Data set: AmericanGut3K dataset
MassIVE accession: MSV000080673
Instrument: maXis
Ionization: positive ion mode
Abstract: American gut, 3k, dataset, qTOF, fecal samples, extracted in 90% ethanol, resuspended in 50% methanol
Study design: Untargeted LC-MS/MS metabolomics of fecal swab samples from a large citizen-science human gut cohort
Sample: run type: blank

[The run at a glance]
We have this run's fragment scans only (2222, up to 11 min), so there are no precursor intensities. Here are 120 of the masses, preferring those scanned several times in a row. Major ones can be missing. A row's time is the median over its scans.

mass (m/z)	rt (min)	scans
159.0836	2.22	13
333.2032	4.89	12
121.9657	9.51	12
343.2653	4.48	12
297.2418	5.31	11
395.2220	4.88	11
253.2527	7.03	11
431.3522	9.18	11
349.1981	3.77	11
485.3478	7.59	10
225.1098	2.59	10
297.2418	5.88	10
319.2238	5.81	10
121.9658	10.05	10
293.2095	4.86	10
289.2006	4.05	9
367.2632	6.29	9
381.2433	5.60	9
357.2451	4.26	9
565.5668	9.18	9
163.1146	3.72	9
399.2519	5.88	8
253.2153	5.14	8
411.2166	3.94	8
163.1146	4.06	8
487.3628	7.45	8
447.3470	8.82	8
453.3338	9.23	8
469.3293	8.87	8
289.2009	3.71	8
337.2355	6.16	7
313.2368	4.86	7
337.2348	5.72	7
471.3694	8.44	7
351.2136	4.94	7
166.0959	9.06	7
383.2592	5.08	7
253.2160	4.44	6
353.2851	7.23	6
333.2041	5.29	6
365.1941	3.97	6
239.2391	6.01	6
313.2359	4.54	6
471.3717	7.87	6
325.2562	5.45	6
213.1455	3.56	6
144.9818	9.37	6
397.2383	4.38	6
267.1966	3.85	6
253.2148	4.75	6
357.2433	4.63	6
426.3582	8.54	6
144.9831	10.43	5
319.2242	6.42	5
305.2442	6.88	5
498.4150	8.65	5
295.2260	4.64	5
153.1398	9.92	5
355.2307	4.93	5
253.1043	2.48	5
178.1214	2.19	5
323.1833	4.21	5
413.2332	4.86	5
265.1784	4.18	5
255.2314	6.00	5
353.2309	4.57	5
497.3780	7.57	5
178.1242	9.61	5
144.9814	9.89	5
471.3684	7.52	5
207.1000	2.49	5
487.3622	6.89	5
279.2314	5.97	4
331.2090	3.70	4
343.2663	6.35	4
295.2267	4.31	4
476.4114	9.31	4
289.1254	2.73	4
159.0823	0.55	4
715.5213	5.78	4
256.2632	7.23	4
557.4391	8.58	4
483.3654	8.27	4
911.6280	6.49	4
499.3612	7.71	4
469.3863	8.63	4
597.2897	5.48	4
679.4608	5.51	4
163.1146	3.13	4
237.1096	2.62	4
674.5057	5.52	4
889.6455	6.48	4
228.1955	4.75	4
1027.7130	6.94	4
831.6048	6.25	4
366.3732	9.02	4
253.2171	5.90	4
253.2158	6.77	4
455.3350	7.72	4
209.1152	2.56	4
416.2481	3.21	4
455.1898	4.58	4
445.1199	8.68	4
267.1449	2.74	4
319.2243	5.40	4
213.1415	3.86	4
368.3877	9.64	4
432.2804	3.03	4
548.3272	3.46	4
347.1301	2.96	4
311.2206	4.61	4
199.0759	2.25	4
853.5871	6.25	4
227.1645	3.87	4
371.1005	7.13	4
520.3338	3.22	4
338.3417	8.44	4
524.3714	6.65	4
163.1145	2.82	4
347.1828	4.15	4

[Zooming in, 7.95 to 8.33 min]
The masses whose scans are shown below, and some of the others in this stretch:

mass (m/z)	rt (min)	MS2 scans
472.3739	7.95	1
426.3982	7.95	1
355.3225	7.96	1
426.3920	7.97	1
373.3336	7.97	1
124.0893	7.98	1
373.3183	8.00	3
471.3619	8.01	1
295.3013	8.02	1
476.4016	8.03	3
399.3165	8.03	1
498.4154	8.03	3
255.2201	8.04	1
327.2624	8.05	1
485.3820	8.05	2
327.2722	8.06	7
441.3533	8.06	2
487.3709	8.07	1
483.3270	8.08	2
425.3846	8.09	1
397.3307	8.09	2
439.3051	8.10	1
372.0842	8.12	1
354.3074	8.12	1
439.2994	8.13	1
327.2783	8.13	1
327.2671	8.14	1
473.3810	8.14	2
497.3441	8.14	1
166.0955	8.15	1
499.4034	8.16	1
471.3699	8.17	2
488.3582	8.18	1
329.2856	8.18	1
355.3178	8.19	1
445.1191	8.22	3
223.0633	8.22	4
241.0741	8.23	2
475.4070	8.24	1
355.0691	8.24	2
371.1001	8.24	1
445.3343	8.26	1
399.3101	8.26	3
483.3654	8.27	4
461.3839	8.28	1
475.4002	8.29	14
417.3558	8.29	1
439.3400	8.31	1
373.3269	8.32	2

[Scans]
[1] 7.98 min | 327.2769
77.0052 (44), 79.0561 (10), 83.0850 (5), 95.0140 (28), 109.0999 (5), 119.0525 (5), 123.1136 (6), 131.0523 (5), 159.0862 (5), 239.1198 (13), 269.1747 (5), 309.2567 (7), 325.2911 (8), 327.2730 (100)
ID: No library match. No confident formula. Small ions: 83.0850 C6H11+.

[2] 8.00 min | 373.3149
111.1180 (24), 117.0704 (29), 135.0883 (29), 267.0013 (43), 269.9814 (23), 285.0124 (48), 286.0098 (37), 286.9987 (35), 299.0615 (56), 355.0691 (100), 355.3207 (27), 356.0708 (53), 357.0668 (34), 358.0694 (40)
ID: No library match. No confident formula. Small ions: 117.0704 C9H9+.

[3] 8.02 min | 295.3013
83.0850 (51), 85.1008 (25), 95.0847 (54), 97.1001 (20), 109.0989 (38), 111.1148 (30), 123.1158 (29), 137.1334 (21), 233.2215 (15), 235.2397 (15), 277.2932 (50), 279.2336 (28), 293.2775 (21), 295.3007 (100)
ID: Best ion formula, uncertain: C20H39O+. A better scan would help confirm this.

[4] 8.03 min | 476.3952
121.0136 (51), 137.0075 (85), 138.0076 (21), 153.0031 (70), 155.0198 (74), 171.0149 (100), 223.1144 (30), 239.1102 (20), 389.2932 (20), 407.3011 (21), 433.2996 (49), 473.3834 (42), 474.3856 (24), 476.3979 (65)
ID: Best ion formula, uncertain: C26H54NO6+. A better scan would help confirm this.

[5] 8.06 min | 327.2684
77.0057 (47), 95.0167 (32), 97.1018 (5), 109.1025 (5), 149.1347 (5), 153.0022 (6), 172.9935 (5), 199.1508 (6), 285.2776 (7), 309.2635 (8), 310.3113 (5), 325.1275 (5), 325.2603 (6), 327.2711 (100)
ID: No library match. No confident formula. Small ions: 97.1018 C7H13+.

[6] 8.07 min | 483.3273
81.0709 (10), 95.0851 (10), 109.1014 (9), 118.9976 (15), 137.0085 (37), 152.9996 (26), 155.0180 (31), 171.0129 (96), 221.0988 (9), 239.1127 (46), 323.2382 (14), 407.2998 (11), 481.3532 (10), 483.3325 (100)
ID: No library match. No confident formula. Small ions: 109.1014 C8H13+, 95.0851 C7H11+.

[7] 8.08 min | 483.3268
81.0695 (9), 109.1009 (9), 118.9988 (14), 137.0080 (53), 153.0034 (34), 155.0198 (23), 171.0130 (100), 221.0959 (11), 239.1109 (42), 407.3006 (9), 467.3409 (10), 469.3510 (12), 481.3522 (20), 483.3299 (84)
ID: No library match. No confident formula. Small ions: 109.1009 C8H13+, 81.0695 C6H9+.

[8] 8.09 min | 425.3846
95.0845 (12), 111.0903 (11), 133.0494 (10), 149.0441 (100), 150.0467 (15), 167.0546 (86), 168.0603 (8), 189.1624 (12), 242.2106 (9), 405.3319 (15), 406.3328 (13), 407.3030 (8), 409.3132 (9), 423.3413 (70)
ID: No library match. No confident formula. Small ions: 95.0845 C7H11+.

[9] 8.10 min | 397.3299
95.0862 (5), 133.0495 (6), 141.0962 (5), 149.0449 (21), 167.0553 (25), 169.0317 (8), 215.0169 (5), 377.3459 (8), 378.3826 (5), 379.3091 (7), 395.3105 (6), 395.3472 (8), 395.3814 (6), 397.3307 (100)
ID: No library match. No confident formula. Small ions: 95.0862 C7H11+.

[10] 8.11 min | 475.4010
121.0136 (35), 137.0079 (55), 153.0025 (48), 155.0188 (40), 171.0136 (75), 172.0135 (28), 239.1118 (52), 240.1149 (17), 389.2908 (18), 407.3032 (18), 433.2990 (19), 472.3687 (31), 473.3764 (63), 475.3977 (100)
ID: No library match. No confident formula.

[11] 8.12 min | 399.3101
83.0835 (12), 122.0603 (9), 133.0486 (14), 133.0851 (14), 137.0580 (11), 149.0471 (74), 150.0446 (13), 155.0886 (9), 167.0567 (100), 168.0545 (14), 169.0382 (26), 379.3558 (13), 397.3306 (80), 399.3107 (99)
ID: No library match. No confident formula. Small ions: 122.0603 C7H8NO+.

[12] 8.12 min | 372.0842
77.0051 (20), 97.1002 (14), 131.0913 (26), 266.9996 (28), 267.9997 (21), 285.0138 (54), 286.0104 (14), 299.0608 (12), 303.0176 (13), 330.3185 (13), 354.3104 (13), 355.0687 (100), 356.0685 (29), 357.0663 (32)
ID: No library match. No confident formula. Small ions: 97.1002 C7H13+.

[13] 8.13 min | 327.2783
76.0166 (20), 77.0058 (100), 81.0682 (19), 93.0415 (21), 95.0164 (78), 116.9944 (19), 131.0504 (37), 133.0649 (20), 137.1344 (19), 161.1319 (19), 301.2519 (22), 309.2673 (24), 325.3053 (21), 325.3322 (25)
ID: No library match. No confident formula. Neutral losses: H2O to 309.2673. Small ions: 161.1319 C12H17+.

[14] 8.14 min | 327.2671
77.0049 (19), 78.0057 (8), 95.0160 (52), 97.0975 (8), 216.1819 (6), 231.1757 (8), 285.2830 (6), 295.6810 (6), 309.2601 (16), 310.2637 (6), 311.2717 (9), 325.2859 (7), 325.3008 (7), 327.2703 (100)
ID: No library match. No confident formula.

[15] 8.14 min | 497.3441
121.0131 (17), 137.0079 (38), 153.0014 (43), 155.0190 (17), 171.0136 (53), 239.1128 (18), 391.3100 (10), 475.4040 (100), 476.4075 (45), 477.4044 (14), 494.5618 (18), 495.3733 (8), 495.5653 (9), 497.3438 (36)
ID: Best ion formula, uncertain: C26H50NaO7+. Another ion of the same compound would help confirm this. Much of the strong signal is not assigned to this ion.

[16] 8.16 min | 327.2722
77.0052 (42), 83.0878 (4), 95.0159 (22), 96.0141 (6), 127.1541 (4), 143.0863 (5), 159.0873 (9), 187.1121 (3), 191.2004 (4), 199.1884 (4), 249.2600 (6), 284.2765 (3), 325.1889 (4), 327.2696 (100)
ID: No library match. No confident formula.

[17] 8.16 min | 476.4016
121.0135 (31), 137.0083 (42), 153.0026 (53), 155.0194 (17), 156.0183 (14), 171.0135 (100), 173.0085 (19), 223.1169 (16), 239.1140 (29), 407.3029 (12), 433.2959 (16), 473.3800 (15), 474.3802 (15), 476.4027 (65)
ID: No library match. No confident formula. Small ions: 173.0085 C6H5O6+.

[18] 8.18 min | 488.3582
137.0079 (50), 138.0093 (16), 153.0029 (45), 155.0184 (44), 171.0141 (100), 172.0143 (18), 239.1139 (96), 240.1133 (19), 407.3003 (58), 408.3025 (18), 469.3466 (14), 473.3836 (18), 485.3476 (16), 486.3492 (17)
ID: Best ion formula, uncertain: C26H50NO7+. A better scan would help confirm this.
Fragment ions: 407.3003: C21H43O7+ (loss of C5H7N); 240.1133: C16H16O2+•; 239.1139: C12H17NO4+•; 137.0079: C3H5O6+

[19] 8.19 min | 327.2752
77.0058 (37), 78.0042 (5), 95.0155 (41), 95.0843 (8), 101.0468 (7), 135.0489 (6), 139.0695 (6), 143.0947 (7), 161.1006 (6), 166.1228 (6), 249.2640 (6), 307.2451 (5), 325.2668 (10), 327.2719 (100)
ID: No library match. No confident formula. Small ions: 166.1228 C10H16NO+.

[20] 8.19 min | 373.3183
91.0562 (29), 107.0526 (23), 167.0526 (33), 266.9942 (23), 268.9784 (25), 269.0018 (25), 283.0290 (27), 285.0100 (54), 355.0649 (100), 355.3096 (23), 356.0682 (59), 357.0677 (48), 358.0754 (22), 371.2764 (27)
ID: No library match. No confident formula.

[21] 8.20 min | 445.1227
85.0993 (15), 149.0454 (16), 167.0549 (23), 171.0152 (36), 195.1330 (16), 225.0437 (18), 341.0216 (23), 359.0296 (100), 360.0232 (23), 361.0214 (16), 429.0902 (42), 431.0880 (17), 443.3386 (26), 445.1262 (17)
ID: Likely siloxane background ion. A better scan would help confirm this.

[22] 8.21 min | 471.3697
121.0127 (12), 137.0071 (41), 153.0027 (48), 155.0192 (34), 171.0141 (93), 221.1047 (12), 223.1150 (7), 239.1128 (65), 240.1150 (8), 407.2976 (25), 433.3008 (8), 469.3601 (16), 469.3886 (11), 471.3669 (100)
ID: Best ion formula, uncertain: C27H51O6+. A better scan would help confirm this. Much of the strong signal is not assigned to this ion.

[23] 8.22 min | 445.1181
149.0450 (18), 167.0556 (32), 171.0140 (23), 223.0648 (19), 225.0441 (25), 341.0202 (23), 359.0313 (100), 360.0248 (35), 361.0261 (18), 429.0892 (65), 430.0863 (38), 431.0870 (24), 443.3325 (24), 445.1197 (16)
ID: Likely siloxane background ion.

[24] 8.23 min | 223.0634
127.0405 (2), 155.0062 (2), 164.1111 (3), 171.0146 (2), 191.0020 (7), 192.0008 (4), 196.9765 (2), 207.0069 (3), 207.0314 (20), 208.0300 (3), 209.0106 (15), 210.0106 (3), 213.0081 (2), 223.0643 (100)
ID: Best ion formula, uncertain: C9H19S3+. A better scan would help confirm this.

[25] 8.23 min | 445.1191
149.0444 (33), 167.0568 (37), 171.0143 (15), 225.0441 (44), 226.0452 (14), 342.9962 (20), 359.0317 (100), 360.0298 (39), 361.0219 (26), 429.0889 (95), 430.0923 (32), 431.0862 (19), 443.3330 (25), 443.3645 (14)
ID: Likely siloxane background ion.

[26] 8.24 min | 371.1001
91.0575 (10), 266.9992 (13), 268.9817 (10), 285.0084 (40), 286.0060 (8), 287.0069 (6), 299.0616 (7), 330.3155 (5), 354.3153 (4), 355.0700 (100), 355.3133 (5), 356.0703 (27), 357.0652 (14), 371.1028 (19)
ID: Likely siloxane background ion.

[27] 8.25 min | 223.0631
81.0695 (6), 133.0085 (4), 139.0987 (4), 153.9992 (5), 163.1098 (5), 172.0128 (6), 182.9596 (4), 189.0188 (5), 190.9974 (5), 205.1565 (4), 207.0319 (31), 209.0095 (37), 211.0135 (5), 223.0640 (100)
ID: Best ion formula, uncertain: C9H19S3+. A better scan would help confirm this.

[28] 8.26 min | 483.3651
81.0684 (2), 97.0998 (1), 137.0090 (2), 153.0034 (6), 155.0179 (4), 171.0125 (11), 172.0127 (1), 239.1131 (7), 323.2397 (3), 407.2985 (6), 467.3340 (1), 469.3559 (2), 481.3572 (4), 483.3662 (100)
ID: Best ion formula, uncertain: C26H52NaO6+. A better scan would help confirm this.

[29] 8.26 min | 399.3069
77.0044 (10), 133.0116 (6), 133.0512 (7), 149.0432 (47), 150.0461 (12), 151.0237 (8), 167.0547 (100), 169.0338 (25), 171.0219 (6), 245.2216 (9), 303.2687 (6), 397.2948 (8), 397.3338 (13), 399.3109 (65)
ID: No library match. No confident formula.

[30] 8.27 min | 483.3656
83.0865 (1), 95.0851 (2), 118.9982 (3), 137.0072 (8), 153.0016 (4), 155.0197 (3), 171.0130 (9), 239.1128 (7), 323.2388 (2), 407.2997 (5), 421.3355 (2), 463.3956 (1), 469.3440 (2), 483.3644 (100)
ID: Best ion formula, uncertain: C26H52NaO6+. A better scan would help confirm this.

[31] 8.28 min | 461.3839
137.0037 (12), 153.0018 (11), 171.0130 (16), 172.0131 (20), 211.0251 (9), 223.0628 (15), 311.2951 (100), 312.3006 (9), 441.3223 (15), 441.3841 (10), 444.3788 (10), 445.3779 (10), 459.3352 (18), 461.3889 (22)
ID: Best ion formula, uncertain: C26H53O6+.

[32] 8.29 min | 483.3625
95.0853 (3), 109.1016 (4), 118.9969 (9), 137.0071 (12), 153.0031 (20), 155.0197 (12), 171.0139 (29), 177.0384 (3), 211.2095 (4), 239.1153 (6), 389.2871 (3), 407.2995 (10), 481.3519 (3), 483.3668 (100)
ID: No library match. No confident formula. Small ions: 109.1016 C8H13+, 95.0853 C7H11+.

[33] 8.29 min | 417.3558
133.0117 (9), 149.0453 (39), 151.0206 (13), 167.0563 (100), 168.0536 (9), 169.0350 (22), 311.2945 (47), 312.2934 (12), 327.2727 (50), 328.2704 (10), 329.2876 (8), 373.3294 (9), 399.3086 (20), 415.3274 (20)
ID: Best ion formula, uncertain: C24H49O5+. A better scan would help confirm this. Much of the strong signal is not assigned to this ion.

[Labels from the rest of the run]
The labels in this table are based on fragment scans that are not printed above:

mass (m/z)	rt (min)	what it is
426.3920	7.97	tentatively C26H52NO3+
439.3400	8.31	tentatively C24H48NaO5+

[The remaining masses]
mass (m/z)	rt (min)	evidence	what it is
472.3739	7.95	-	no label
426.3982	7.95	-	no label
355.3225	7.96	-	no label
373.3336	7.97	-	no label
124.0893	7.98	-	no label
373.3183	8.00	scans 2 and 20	no label
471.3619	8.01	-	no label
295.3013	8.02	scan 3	tentatively C20H39O+
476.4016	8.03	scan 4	tentatively C26H54NO6+
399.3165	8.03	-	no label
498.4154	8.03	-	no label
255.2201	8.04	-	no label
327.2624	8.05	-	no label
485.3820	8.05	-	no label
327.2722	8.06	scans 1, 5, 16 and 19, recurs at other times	no label (perhaps background, or a peak's tail)
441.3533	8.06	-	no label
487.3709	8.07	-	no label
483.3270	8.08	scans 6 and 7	no label
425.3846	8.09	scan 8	no label
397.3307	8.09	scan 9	no label
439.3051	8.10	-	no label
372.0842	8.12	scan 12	no label
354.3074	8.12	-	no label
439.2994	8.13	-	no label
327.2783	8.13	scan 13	no label
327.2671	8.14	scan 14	no label
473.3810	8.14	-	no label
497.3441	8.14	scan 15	tentatively C26H50NaO7+ (the spectrum may be mixed)
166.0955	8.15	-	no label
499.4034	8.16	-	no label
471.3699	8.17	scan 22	tentatively C27H51O6+ (the spectrum may be mixed)
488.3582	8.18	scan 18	tentatively C26H50NO7+
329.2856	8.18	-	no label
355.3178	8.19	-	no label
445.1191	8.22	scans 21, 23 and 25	probably a siloxane background ion
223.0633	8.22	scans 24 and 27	tentatively C9H19S3+
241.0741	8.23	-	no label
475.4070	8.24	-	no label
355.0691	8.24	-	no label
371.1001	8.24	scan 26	probably a siloxane background ion
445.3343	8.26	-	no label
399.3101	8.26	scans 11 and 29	no label
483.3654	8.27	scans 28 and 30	tentatively C26H52NaO6+
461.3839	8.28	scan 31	tentatively C26H53O6+
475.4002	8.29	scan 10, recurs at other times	no label (perhaps background, or a peak's tail)
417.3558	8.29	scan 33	tentatively C24H49O5+ (the spectrum may be mixed)
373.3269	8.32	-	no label